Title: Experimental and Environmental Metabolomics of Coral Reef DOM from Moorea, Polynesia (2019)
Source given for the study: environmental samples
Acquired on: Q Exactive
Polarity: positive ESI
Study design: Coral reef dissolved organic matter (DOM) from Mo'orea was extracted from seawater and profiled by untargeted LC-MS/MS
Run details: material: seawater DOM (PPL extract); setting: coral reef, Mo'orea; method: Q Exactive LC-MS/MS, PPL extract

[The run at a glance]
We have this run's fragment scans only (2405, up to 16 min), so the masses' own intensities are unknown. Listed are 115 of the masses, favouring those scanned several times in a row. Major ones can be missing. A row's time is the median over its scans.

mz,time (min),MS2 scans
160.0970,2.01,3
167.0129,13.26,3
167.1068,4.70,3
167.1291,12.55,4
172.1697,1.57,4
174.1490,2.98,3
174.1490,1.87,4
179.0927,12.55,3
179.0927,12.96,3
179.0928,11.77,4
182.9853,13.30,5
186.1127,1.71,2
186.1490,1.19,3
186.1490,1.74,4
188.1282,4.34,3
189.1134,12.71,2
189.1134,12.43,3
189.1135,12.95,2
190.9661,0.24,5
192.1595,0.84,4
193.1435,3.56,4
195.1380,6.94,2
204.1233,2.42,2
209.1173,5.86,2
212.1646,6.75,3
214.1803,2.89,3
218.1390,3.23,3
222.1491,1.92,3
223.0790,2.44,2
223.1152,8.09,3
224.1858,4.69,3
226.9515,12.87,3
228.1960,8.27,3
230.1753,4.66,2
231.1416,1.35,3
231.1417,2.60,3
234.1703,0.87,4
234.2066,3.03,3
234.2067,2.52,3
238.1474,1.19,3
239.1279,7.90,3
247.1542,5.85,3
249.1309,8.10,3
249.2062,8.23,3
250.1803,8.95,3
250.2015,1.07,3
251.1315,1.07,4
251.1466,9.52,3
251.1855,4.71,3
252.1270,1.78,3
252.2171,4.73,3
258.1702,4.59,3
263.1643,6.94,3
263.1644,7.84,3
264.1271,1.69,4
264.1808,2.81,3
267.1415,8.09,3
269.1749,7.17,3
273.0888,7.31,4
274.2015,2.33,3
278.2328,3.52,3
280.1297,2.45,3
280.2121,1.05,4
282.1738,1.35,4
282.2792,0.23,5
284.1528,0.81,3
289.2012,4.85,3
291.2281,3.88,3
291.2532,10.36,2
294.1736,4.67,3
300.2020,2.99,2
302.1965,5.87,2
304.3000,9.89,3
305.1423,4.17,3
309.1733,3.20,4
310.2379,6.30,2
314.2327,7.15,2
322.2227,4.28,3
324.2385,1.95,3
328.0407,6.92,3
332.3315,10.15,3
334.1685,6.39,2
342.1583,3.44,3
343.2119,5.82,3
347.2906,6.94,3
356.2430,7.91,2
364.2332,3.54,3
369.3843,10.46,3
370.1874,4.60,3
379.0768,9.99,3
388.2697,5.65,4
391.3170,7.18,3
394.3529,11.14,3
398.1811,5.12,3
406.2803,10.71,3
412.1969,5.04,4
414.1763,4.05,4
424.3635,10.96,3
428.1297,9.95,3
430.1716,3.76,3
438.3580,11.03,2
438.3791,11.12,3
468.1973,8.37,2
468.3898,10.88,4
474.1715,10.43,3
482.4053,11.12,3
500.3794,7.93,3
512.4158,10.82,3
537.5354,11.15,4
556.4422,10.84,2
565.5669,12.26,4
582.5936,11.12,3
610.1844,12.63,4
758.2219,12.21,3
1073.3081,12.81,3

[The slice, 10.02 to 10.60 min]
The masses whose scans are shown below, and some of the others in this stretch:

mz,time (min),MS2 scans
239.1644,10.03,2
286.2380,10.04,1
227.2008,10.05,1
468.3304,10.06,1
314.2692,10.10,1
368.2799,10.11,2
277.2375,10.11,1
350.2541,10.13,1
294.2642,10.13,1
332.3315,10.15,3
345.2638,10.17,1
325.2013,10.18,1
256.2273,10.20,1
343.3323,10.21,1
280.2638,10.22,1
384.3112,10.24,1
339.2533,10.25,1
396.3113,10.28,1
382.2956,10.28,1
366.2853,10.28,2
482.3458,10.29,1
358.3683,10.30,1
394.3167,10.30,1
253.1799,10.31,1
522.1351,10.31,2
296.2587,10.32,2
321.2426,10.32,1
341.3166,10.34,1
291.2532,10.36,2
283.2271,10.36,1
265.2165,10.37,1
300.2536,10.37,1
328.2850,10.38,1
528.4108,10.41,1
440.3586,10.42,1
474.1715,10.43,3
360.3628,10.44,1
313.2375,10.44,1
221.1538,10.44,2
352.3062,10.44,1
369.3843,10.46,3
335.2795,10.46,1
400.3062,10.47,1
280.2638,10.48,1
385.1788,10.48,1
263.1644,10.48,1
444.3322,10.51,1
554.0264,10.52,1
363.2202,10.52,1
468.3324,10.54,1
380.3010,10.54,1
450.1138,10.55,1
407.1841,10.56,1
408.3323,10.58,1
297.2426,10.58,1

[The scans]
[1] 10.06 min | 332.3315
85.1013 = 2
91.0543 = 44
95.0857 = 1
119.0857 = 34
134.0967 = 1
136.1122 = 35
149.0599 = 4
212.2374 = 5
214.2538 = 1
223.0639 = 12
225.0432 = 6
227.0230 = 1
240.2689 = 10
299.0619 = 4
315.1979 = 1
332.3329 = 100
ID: The ion is C23H42N+. Estimated probability 1.00.
Peaks:
  m/z 332.3329 C23H42N+ (precursor)
  m/z 240.2689 C16H34N+ loss of C7H8
  m/z 212.2374 C14H30N+
  m/z 136.1122 C9H14N+
  m/z 119.0857 C9H11+
  m/z 91.0543 C7H7+
  m/z 85.1013 C6H13+

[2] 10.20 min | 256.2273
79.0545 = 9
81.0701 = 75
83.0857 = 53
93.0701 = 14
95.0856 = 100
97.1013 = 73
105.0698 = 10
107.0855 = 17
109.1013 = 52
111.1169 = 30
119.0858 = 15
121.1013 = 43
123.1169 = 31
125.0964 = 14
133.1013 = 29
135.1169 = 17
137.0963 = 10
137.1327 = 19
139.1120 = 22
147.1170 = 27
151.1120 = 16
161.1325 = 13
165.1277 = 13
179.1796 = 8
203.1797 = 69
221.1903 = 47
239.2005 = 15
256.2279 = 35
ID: The ion is C15H30NO2+. Estimated probability 0.99.
Peaks:
  m/z 256.2279 C15H30NO2+ (precursor)
  m/z 239.2005 C15H27O2+ loss of NH3
  m/z 221.1903 C15H25O+ loss of H2O + NH3
  m/z 203.1797 C15H23+ loss of 2 H2O + NH3
  m/z 179.1796 C13H23+ loss of C2H7NO2
  m/z 161.1325 C12H17+
  m/z 139.1120 C9H15O+
  m/z 137.1327 C10H17+
  m/z 137.0963 C9H13O+
  m/z 135.1169 C10H15+
  m/z 133.1013 C10H13+
  m/z 125.0964 C8H13O+
  m/z 123.1169 C9H15+
  m/z 121.1013 C9H13+
  m/z 119.0858 C9H11+
  m/z 111.1169 C8H15+
  m/z 109.1013 C8H13+
  m/z 107.0855 C8H11+
  m/z 105.0698 C8H9+
  m/z 97.1013 C7H13+
  m/z 95.0856 C7H11+
  m/z 93.0701 C7H9+
  m/z 83.0857 C6H11+
  m/z 81.0701 C6H9+
  m/z 79.0545 C6H7+

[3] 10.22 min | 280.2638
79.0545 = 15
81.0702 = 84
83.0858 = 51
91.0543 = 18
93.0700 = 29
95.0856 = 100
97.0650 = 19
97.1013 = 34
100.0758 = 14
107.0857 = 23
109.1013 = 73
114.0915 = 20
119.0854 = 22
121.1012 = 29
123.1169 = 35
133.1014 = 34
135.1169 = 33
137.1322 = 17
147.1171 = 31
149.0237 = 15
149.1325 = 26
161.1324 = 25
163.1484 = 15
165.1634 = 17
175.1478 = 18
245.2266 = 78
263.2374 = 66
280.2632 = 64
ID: The ion is C18H34NO+. Estimated probability 0.99.
Peaks:
  m/z 280.2632 C18H34NO+ (precursor)
  m/z 263.2374 C18H31O+ loss of NH3
  m/z 245.2266 C18H29+ loss of H2O + NH3
  m/z 165.1634 C12H21+
  m/z 163.1484 C12H19+
  m/z 149.1325 C11H17+
  m/z 147.1171 C11H15+
  m/z 137.1322 C10H17+
  m/z 135.1169 C10H15+
  m/z 133.1014 C10H13+
  m/z 123.1169 C9H15+
  m/z 121.1012 C9H13+
  m/z 119.0854 C9H11+
  m/z 114.0915 C6H12NO+
  m/z 109.1013 C8H13+
  m/z 107.0857 C8H11+
  m/z 100.0758 C5H10NO+
  m/z 97.1013 C7H13+
  m/z 97.0650 C6H9O+
  m/z 95.0856 C7H11+
  m/z 93.0700 C7H9+
  m/z 91.0543 C7H7+
  m/z 83.0858 C6H11+
  m/z 81.0702 C6H9+
  m/z 79.0545 C6H7+

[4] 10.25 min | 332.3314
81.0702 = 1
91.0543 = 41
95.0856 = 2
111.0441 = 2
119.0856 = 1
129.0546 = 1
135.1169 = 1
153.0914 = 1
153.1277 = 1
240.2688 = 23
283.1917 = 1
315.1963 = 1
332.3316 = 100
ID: [M]+ of C23H42N: Benzyl-dimethyl-tetradecylammonium, CCCCCCCCCCCCCC[N+](C)(C)Cc1ccccc1, or an isomer much like it. Estimated probability 0.93.
Peaks:
  m/z 332.3316 C23H42N+ (precursor)
  m/z 240.2688 C16H34N+ loss of C7H8
  m/z 95.0856 C7H11+
  m/z 91.0543 C7H7+

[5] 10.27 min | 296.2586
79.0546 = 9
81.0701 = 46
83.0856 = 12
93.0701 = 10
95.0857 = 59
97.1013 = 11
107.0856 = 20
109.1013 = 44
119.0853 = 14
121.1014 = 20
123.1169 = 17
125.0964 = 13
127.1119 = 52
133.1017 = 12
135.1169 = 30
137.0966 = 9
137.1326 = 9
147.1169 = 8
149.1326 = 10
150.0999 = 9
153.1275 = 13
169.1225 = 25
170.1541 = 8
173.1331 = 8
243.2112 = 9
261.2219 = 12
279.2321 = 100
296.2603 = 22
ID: The ion is C18H34NO2+. Estimated probability 1.00. Likely class: Fatty Acyls.
Peaks:
  m/z 296.2603 C18H34NO2+ (precursor)
  m/z 279.2321 C18H31O2+ loss of NH3
  m/z 261.2219 C18H29O+ loss of H2O + NH3
  m/z 243.2112 C18H27+ loss of 2 H2O + NH3
  m/z 170.1541 C10H20NO+
  m/z 169.1225 C10H17O2+
  m/z 153.1275 C10H17O+
  m/z 149.1326 C11H17+
  m/z 147.1169 C11H15+
  m/z 137.1326 C10H17+
  m/z 137.0966 C9H13O+
  m/z 135.1169 C10H15+
  m/z 133.1017 C10H13+
  m/z 127.1119 C8H15O+
  m/z 125.0964 C8H13O+
  m/z 123.1169 C9H15+
  m/z 121.1014 C9H13+
  m/z 119.0853 C9H11+
  m/z 109.1013 C8H13+
  m/z 107.0856 C8H11+
  m/z 97.1013 C7H13+
  m/z 95.0857 C7H11+
  m/z 93.0701 C7H9+
  m/z 83.0856 C6H11+
  m/z 81.0701 C6H9+
  m/z 79.0546 C6H7+

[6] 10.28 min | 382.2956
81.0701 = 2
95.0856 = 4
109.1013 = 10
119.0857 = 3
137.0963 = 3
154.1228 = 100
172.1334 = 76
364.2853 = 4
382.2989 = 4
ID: The ion is C22H40NO4+. Estimated probability 0.99.
Peaks:
  m/z 382.2989 C22H40NO4+ (precursor)
  m/z 172.1334 C9H18NO2+
  m/z 154.1228 C9H16NO+
  m/z 109.1013 C8H13+
  m/z 95.0856 C7H11+

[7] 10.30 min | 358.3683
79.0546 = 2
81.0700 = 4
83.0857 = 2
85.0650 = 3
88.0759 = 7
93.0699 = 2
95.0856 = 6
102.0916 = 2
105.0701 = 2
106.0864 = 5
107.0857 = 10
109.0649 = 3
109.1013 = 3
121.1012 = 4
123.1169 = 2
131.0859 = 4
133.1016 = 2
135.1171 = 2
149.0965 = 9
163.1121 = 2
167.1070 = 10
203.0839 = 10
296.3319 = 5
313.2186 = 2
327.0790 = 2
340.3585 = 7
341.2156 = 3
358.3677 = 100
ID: The ion is C22H48NO2+. Estimated probability 0.93.
Peaks:
  m/z 358.3677 C22H48NO2+ (precursor)
  m/z 340.3585 C22H46NO+ loss of H2O
  m/z 296.3319 C20H42N+ loss of C2H6O2
  m/z 135.1171 C10H15+
  m/z 123.1169 C9H15+
  m/z 121.1012 C9H13+
  m/z 109.1013 C8H13+
  m/z 107.0857 C8H11+
  m/z 95.0856 C7H11+
  m/z 93.0699 C7H9+
  m/z 85.0650 C5H9O+
  m/z 83.0857 C6H11+
  m/z 81.0700 C6H9+
  m/z 79.0546 C6H7+

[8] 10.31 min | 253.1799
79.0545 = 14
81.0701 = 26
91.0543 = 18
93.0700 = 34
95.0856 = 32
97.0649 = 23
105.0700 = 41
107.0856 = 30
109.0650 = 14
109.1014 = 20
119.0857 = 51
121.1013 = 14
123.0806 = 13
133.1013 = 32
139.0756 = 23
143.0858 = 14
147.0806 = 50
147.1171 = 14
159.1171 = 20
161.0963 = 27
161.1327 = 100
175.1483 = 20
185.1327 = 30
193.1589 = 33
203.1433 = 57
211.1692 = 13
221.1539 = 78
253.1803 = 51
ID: The ion is C15H25O3+. Estimated probability 1.00.
Peaks:
  m/z 253.1803 C15H25O3+ (precursor)
  m/z 221.1539 C14H21O2+ loss of CH4O
  m/z 211.1692 C13H23O2+ loss of C2H2O
  m/z 203.1433 C14H19O+
  m/z 193.1589 C13H21O+ loss of C2H4O2
  m/z 185.1327 C14H17+
  m/z 175.1483 C13H19+ loss of C2H6O3
  m/z 161.1327 C12H17+ loss of C3H8O3
  m/z 159.1171 C12H15+
  m/z 147.1171 C11H15+
  m/z 139.0756 C8H11O2+
  m/z 133.1013 C10H13+
  m/z 123.0806 C8H11O+
  m/z 121.1013 C9H13+
  m/z 119.0857 C9H11+
  m/z 109.1014 C8H13+
  m/z 109.0650 C7H9O+
  m/z 107.0856 C8H11+
  m/z 105.0700 C8H9+
  m/z 97.0649 C6H9O+
  m/z 95.0856 C7H11+
  m/z 93.0700 C7H9+
  m/z 91.0543 C7H7+
  m/z 81.0701 C6H9+
  m/z 79.0545 C6H7+

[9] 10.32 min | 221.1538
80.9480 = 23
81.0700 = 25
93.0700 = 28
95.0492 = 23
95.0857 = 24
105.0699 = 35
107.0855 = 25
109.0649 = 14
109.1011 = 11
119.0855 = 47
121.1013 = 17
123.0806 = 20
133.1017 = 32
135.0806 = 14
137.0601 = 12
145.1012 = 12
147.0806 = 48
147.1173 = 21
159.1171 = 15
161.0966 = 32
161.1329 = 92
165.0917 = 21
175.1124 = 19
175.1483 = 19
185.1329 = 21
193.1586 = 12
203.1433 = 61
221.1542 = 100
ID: The ion is C14H21O2+. Estimated probability 0.99.
Peaks:
  m/z 221.1542 C14H21O2+ (precursor)
  m/z 203.1433 C14H19O+ loss of H2O
  m/z 193.1586 C13H21O+ loss of CO
  m/z 185.1329 C14H17+ loss of 2 H2O
  m/z 175.1483 C13H19+ loss of CH2O2
  m/z 175.1124 C12H15O+ loss of C2H6O
  m/z 165.0917 C10H13O2+ loss of C4H8
  m/z 161.1329 C12H17+ loss of C2H4O2
  m/z 161.0966 C11H13O+ loss of C3H8O
  m/z 159.1171 C12H15+ loss of C2H6O2
  m/z 147.1173 C11H15+ loss of C3H6O2
  m/z 147.0806 C10H11O+ loss of C4H10O
  m/z 145.1012 C11H13+ loss of C3H8O2
  m/z 137.0601 C8H9O2+ loss of C6H12
  m/z 135.0806 C9H11O+ loss of C5H10O
  m/z 133.1017 C10H13+ loss of C4H8O2
  m/z 123.0806 C8H11O+ loss of C6H10O
  m/z 121.1013 C9H13+
  m/z 119.0855 C9H11+
  m/z 109.1011 C8H13+
  m/z 109.0649 C7H9O+
  m/z 107.0855 C8H11+
  m/z 105.0699 C8H9+
  m/z 95.0857 C7H11+
  m/z 95.0492 C6H7O+
  m/z 93.0700 C7H9+
  m/z 81.0700 C6H9+

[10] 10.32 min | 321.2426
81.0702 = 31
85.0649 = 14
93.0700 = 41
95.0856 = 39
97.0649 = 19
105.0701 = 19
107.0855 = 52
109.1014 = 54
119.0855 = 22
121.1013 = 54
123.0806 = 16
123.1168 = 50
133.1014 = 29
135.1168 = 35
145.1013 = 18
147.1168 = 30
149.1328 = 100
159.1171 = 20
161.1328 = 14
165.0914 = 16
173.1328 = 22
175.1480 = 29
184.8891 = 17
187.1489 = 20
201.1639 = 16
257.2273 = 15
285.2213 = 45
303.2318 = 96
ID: C20H33O3+; most likely C20H32O3 as [M+H]+. No structure assigned. Estimated probability 0.83.
Peaks:
  m/z 303.2318 C20H31O2+ loss of H2O
  m/z 285.2213 C20H29O+ loss of 2 H2O
  m/z 257.2273 C19H29+ loss of CH2O2 + H2O
  m/z 201.1639 C15H21+
  m/z 187.1489 C14H19+
  m/z 175.1480 C13H19+
  m/z 173.1328 C13H17+
  m/z 165.0914 C10H13O2+
  m/z 161.1328 C12H17+
  m/z 159.1171 C12H15+
  m/z 149.1328 C11H17+
  m/z 147.1168 C11H15+
  m/z 145.1013 C11H13+
  m/z 135.1168 C10H15+
  m/z 133.1014 C10H13+
  m/z 123.1168 C9H15+
  m/z 123.0806 C8H11O+
  m/z 121.1013 C9H13+
  m/z 119.0855 C9H11+
  m/z 109.1014 C8H13+
  m/z 107.0855 C8H11+
  m/z 105.0701 C8H9+
  m/z 97.0649 C6H9O+
  m/z 95.0856 C7H11+
  m/z 93.0700 C7H9+
  m/z 85.0649 C5H9O+
  m/z 81.0702 C6H9+

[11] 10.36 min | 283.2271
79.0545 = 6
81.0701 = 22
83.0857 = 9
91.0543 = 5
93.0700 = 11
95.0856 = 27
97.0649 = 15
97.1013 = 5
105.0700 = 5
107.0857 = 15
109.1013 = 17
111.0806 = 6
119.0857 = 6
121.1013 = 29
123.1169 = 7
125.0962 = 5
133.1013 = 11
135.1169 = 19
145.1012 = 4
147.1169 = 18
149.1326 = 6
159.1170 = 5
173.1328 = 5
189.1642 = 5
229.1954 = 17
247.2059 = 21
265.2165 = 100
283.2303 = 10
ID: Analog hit: FA 18:2;O | [M+H]+ | delta -14.0157 | -CH2. (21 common, 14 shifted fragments) So [M+H]+ of C17H30O3. Probably one CH2 fewer (demethylated form or lower homolog); the site is not known. The formula is firmer than the structure.
Peaks:
  m/z 283.2303 C17H31O3+ (precursor)
  m/z 265.2165 C17H29O2+ loss of H2O
  m/z 247.2059 C17H27O+ loss of 2 H2O
  m/z 229.1954 C17H25+ loss of 3 H2O
  m/z 149.1326 C11H17+
  m/z 147.1169 C11H15+
  m/z 145.1012 C11H13+
  m/z 135.1169 C10H15+
  m/z 133.1013 C10H13+
  m/z 125.0962 C8H13O+
  m/z 123.1169 C9H15+
  m/z 121.1013 C9H13+
  m/z 119.0857 C9H11+
  m/z 111.0806 C7H11O+
  m/z 109.1013 C8H13+
  m/z 107.0857 C8H11+
  m/z 105.0700 C8H9+
  m/z 97.1013 C7H13+
  m/z 97.0649 C6H9O+
  m/z 95.0856 C7H11+
  m/z 93.0700 C7H9+
  m/z 91.0543 C7H7+
  m/z 83.0857 C6H11+
  m/z 81.0701 C6H9+
  m/z 79.0545 C6H7+

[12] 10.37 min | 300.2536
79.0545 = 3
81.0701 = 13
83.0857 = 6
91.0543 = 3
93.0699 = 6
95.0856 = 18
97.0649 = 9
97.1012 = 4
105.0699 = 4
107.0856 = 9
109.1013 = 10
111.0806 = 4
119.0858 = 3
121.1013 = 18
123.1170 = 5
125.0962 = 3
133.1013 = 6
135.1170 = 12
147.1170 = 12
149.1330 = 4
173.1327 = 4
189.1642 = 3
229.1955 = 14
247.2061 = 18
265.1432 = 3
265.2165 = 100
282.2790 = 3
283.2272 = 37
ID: Appears at about the same time as scan 11, and the two masses fit one molecule, C17H30O3, as [M+H]+ there and [M+NH4]+ here. That would make the ion C17H34NO3+.
Peaks:
  m/z 283.2272 C17H31O3+ loss of NH3
  m/z 265.2165 C17H29O2+ loss of H2O + NH3
  m/z 247.2061 C17H27O+ loss of 2 H2O + NH3
  m/z 229.1955 C17H25+
  m/z 147.1170 C11H15+
  m/z 135.1170 C10H15+
  m/z 133.1013 C10H13+
  m/z 123.1170 C9H15+
  m/z 121.1013 C9H13+
  m/z 111.0806 C7H11O+
  m/z 109.1013 C8H13+
  m/z 107.0856 C8H11+
  m/z 97.0649 C6H9O+
  m/z 95.0856 C7H11+
  m/z 93.0699 C7H9+
  m/z 83.0857 C6H11+
  m/z 81.0701 C6H9+

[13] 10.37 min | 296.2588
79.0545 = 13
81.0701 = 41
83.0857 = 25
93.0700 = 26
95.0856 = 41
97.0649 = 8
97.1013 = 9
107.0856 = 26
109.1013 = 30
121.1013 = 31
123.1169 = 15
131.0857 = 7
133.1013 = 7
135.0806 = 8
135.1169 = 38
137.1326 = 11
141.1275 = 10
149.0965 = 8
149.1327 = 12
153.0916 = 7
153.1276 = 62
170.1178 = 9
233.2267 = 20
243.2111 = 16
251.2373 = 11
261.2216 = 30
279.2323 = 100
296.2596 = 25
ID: The ion is C18H34NO2+. Estimated probability 1.00.
Peaks:
  m/z 296.2596 C18H34NO2+ (precursor)
  m/z 279.2323 C18H31O2+ loss of NH3
  m/z 261.2216 C18H29O+ loss of H2O + NH3
  m/z 251.2373 C17H31O+ loss of CH3NO
  m/z 243.2111 C18H27+ loss of 2 H2O + NH3
  m/z 233.2267 C17H29+ loss of CH5NO2
  m/z 170.1178 C9H16NO2+
  m/z 153.1276 C10H17O+
  m/z 153.0916 C9H13O2+
  m/z 149.1327 C11H17+
  m/z 149.0965 C10H13O+
  m/z 141.1275 C9H17O+
  m/z 137.1326 C10H17+
  m/z 135.1169 C10H15+
  m/z 135.0806 C9H11O+
  m/z 133.1013 C10H13+
  m/z 131.0857 C10H11+
  m/z 123.1169 C9H15+
  m/z 121.1013 C9H13+
  m/z 109.1013 C8H13+
  m/z 107.0856 C8H11+
  m/z 97.1013 C7H13+
  m/z 97.0649 C6H9O+
  m/z 95.0856 C7H11+
  m/z 93.0700 C7H9+
  m/z 83.0857 C6H11+
  m/z 81.0701 C6H9+
  m/z 79.0545 C6H7+

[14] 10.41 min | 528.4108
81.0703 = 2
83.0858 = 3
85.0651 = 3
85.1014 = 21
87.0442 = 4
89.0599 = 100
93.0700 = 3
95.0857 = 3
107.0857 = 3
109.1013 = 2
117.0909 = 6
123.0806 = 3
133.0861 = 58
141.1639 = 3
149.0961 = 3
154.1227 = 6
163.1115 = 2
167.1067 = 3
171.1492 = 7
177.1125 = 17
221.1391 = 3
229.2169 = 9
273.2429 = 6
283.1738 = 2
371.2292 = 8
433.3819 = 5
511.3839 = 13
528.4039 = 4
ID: C26H58NO9+; most likely C26H54O9 as [M+NH4]+. No structure assigned. Estimated probability 0.99.
Chance of each structure for C26H54O9 [M+NH4]+:
  CCCCCCCCCCOCCOCCOCCOCCOCCOCCOCCOCCO: 0.46
  CC(C)CCCCCCCOCCOCCOCCOCCOCCOCCOCCOCCO: 0.05
  other: 0.49
Peaks:
  m/z 511.3839 C26H55O9+ loss of NH3
  m/z 371.2292 C16H35O9+
  m/z 273.2429 C16H33O3+
  m/z 229.2169 C14H29O2+
  m/z 177.1125 C8H17O4+
  m/z 154.1227 C9H16NO+
  m/z 133.0861 C6H13O3+
  m/z 117.0909 C6H13O2+
  m/z 89.0599 C4H9O2+
  m/z 87.0442 C4H7O2+
  m/z 85.1014 C6H13+

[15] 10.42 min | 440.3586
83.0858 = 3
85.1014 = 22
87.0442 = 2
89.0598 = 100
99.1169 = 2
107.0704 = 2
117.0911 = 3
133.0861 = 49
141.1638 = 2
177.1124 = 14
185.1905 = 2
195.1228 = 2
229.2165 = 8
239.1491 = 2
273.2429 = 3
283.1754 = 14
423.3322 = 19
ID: C22H50NO7+; most likely C22H46O7 as [M+NH4]+. No structure assigned. Estimated probability 1.00.
Chance of each structure for C22H46O7 [M+NH4]+:
  CCCCCCCCCCOCCOCCOCCOCCOCCOCCO: 0.45
  CC(C)CCCCCCCOCCOCCOCCOCCOCCOCCO: 0.06
  other: 0.49
Peaks:
  m/z 423.3322 C22H47O7+ loss of NH3
  m/z 283.1754 C12H27O7+
  m/z 229.2165 C14H29O2+
  m/z 177.1124 C8H17O4+
  m/z 133.0861 C6H13O3+
  m/z 89.0598 C4H9O2+
  m/z 85.1014 C6H13+

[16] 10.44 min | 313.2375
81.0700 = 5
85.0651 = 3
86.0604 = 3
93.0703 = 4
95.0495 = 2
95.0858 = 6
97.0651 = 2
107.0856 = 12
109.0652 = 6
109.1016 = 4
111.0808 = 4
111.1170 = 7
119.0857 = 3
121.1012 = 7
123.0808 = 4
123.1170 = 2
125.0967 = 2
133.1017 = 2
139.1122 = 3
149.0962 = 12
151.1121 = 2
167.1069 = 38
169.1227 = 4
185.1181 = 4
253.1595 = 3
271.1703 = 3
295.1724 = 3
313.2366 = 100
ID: The ion is C18H33O4+. Estimated probability 1.00.
Peaks:
  m/z 313.2366 C18H33O4+ (precursor)
  m/z 185.1181 C10H17O3+
  m/z 169.1227 C10H17O2+
  m/z 167.1069 C10H15O2+
  m/z 151.1121 C10H15O+
  m/z 149.0962 C10H13O+
  m/z 139.1122 C9H15O+
  m/z 133.1017 C10H13+
  m/z 125.0967 C8H13O+
  m/z 123.1170 C9H15+
  m/z 123.0808 C8H11O+
  m/z 121.1012 C9H13+
  m/z 119.0857 C9H11+
  m/z 111.1170 C8H15+
  m/z 111.0808 C7H11O+
  m/z 109.1016 C8H13+
  m/z 109.0652 C7H9O+
  m/z 107.0856 C8H11+
  m/z 97.0651 C6H9O+
  m/z 95.0858 C7H11+
  m/z 95.0495 C6H7O+
  m/z 93.0703 C7H9+
  m/z 85.0651 C5H9O+
  m/z 81.0700 C6H9+

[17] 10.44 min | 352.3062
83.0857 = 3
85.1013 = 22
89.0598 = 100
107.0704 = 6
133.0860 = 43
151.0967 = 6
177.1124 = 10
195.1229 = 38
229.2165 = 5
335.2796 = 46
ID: C18H42NO5+; most likely C18H38O5 as [M+NH4]+. No structure assigned. Estimated probability 0.99. Likely class: Organooxygen compounds.
Chance of each structure for C18H38O5 [M+NH4]+:
  2-[2-[2-(2-decoxyethoxy)ethoxy]ethoxy]ethanol, CCCCCCCCCCOCCOCCOCCOCCO: 0.37
  2-[2-[2-[2-(8-methylnonoxy)ethoxy]ethoxy]ethoxy]ethanol, CC(C)CCCCCCCOCCOCCOCCOCCO: 0.05
  other: 0.58
Peaks:
  m/z 335.2796 C18H39O5+ loss of NH3
  m/z 195.1229 C8H19O5+
  m/z 151.0967 C6H15O4+
  m/z 107.0704 C4H11O3+
  m/z 85.1013 C6H13+

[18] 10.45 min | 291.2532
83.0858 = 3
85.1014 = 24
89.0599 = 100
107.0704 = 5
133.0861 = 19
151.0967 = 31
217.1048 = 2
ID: The ion is C16H35O4+. Estimated probability 1.00. Likely class: Organooxygen compounds.
Peaks:
  m/z 151.0967 C6H15O4+
  m/z 107.0704 C4H11O3+
  m/z 85.1014 C6H13+

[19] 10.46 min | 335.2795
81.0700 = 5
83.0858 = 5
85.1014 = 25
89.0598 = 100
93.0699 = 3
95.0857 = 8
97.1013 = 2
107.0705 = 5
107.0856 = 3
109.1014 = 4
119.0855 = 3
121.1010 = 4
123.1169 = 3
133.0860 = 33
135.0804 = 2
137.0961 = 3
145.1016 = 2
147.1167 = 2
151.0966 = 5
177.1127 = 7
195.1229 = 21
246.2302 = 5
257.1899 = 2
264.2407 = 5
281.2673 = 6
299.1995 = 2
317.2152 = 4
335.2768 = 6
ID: Appears at about the same time as scan 17, and the two masses fit one molecule, C18H38O5, as [M+NH4]+ there and [M+H]+ here. The ion is then C18H39O5+.
Peaks:
  m/z 335.2768 C18H39O5+ (precursor)
  m/z 195.1229 C8H19O5+
  m/z 151.0966 C6H15O4+
  m/z 107.0705 C4H11O3+
  m/z 95.0857 C7H11+
  m/z 85.1014 C6H13+
  m/z 83.0858 C6H11+
  m/z 81.0700 C6H9+

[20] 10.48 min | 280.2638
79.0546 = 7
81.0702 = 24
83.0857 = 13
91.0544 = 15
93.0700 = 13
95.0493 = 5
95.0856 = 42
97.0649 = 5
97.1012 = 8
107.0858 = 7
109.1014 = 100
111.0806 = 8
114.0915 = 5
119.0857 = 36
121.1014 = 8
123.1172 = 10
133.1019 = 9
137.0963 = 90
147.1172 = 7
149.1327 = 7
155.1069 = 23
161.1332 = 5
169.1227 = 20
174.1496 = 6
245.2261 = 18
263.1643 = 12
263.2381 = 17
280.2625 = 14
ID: The ion is C18H34NO+. Estimated probability 0.99.
Peaks:
  m/z 280.2625 C18H34NO+ (precursor)
  m/z 263.2381 C18H31O+ loss of NH3
  m/z 245.2261 C18H29+ loss of H2O + NH3
  m/z 149.1327 C11H17+
  m/z 147.1172 C11H15+
  m/z 137.0963 C9H13O+
  m/z 133.1019 C10H13+
  m/z 123.1172 C9H15+
  m/z 121.1014 C9H13+
  m/z 119.0857 C9H11+
  m/z 114.0915 C6H12NO+
  m/z 111.0806 C7H11O+
  m/z 109.1014 C8H13+
  m/z 107.0858 C8H11+
  m/z 97.1012 C7H13+
  m/z 97.0649 C6H9O+
  m/z 95.0856 C7H11+
  m/z 95.0493 C6H7O+
  m/z 93.0700 C7H9+
  m/z 91.0544 C7H7+
  m/z 83.0857 C6H11+
  m/z 81.0702 C6H9+
  m/z 79.0546 C6H7+

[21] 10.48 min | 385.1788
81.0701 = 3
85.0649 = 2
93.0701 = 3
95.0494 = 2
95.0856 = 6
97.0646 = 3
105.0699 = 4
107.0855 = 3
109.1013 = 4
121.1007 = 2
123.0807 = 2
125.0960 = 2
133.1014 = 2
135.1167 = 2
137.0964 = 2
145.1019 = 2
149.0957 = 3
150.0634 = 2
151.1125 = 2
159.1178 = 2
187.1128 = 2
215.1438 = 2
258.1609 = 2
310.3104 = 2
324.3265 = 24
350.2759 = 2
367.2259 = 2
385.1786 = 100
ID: Small ions: 151.1125 C10H15O+, 149.0957 C10H13O+, 137.0964 C9H13O+, 135.1167 C10H15+, 133.1014 C10H13+, 125.0960 C8H13O+, 123.0807 C8H11O+, 109.1013 C8H13+, 107.0855 C8H11+, 105.0699 C8H9+, 97.0646 C6H9O+, 95.0856 C7H11+, 95.0494 C6H7O+, 93.0701 C7H9+, 85.0649 C5H9O+, 81.0701 C6H9+. Formula: undetermined. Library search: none.

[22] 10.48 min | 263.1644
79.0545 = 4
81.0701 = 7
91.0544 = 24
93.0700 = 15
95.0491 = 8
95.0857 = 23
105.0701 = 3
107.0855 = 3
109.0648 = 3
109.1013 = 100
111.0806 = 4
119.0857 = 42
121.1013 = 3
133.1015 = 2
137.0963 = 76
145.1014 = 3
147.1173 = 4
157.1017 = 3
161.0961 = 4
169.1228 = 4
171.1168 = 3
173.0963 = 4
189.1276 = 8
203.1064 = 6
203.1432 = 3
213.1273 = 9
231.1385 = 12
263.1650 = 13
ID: The ion is C16H23O3+. Estimated probability 1.00.
Peaks:
  m/z 263.1650 C16H23O3+ (precursor)
  m/z 231.1385 C15H19O2+ loss of CH4O
  m/z 213.1273 C15H17O+
  m/z 203.1064 C13H15O2+ loss of C3H8O
  m/z 189.1276 C13H17O+ loss of C3H6O2
  m/z 173.0963 C12H13O+ loss of C4H10O2
  m/z 137.0963 C9H13O+
  m/z 119.0857 C9H11+
  m/z 111.0806 C7H11O+
  m/z 109.1013 C8H13+
  m/z 95.0857 C7H11+
  m/z 95.0491 C6H7O+
  m/z 93.0700 C7H9+
  m/z 91.0544 C7H7+
  m/z 81.0701 C6H9+
  m/z 79.0545 C6H7+

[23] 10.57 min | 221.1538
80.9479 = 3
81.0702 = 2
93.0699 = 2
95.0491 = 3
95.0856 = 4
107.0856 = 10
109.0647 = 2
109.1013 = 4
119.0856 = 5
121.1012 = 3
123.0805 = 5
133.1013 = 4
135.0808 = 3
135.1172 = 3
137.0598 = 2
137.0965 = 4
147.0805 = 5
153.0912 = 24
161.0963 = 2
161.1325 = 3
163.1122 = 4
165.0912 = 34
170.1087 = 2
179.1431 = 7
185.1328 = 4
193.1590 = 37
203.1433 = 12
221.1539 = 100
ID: The ion is C14H21O2+. Estimated probability 1.00.
Peaks:
  m/z 221.1539 C14H21O2+ (precursor)
  m/z 203.1433 C14H19O+ loss of H2O
  m/z 193.1590 C13H21O+ loss of CO
  m/z 185.1328 C14H17+ loss of 2 H2O
  m/z 179.1431 C12H19O+ loss of C2H2O
  m/z 165.0912 C10H13O2+ loss of C4H8
  m/z 163.1122 C11H15O+ loss of C3H6O
  m/z 161.1325 C12H17+ loss of C2H4O2
  m/z 161.0963 C11H13O+ loss of C3H8O
  m/z 153.0912 C9H13O2+ loss of C5H8
  m/z 147.0805 C10H11O+ loss of C4H10O
  m/z 137.0965 C9H13O+ loss of C5H8O
  m/z 137.0598 C8H9O2+ loss of C6H12
  m/z 135.1172 C10H15+ loss of C4H6O2
  m/z 135.0808 C9H11O+ loss of C5H10O
  m/z 133.1013 C10H13+ loss of C4H8O2
  m/z 123.0805 C8H11O+ loss of C6H10O
  m/z 121.1012 C9H13+
  m/z 119.0856 C9H11+
  m/z 109.1013 C8H13+
  m/z 109.0647 C7H9O+
  m/z 107.0856 C8H11+
  m/z 95.0856 C7H11+
  m/z 95.0491 C6H7O+
  m/z 93.0699 C7H9+
  m/z 81.0702 C6H9+

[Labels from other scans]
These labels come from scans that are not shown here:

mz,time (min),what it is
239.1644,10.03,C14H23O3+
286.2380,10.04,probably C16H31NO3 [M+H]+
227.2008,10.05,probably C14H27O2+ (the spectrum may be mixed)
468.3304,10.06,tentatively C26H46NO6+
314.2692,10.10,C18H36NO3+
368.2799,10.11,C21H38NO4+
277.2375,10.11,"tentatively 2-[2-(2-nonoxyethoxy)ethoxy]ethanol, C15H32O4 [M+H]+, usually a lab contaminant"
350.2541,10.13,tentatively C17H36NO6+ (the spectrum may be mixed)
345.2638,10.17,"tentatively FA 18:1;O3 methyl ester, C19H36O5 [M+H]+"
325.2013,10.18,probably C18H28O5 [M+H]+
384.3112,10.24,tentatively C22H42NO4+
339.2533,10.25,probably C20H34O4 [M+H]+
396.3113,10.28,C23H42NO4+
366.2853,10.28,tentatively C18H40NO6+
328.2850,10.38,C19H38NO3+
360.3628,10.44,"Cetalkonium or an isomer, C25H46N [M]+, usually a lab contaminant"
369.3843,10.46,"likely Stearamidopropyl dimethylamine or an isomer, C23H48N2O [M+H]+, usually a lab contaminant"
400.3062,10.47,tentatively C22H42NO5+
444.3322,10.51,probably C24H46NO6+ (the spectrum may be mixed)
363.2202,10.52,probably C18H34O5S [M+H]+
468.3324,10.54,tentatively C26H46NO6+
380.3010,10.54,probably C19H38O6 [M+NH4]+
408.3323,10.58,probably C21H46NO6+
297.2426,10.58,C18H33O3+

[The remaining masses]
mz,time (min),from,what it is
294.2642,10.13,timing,"probably [M+NH4]+ of the molecule that gives 277.2375 (tentatively 2-[2-(2-nonoxyethoxy)ethoxy]ethanol), usually a lab contaminant"
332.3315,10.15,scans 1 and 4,"Benzyl-dimethyl-tetradecylammonium or an isomer, C23H42N [M]+, usually a lab contaminant"
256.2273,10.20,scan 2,C15H30NO2+
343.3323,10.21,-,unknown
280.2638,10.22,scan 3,C18H34NO+
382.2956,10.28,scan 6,C22H40NO4+
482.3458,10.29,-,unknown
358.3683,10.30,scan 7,C22H48NO2+
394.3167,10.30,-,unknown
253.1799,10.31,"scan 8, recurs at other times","C15H25O3+ (perhaps background, or a peak's tail)"
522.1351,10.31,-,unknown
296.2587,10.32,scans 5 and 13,C18H34NO2+
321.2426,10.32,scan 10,probably C20H32O3 [M+H]+
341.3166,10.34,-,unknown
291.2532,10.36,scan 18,C16H35O4+
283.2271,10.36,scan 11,probably C17H30O3 [M+H]+
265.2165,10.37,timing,probably [M+H-H2O]+ of the molecule that gives 283.2271 (C17H30O3)
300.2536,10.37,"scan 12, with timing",probably [M+NH4]+ of the molecule that gives 283.2271 (C17H30O3)
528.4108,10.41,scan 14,"probably C26H54O9 [M+NH4]+, in a PEG-type series, so probably a contaminant"
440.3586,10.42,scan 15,"probably C22H46O7 [M+NH4]+, in a PEG-type series, so probably a contaminant"
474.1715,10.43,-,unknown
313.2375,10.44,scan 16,C18H33O4+
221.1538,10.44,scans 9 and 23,C14H21O2+
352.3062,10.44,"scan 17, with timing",probably [M+NH4]+ of the molecule that gives 335.2795 (C18H38O5)
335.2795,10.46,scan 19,probably C18H38O5 [M+H]+
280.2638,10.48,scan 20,C18H34NO+
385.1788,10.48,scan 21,unknown
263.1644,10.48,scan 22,C16H23O3+
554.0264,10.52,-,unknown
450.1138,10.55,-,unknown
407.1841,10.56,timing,probably [M+2Na-H]+ of the molecule that gives 363.2202 (C18H34O5S)

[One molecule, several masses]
- At 10.11 min, 2 masses probably come from one molecule, tentatively 2-[2-(2-nonoxyethoxy)ethoxy]ethanol (C15H32O4), usually a lab contaminant: 277.2375 [M+H]+ and 294.2642 [M+NH4]+.
- At 10.36 min, 3 masses probably come from one molecule, C17H30O3: 283.2271 [M+H]+, 300.2536 [M+NH4]+ and 265.2165 [M+H-H2O]+.
- At 10.46 min, 2 masses probably come from one molecule, C18H38O5: 335.2795 [M+H]+ and 352.3062 [M+NH4]+.
- At 10.52 min, 2 masses probably come from one molecule, C18H34O5S: 363.2202 [M+H]+ and 407.1841 [M+2Na-H]+.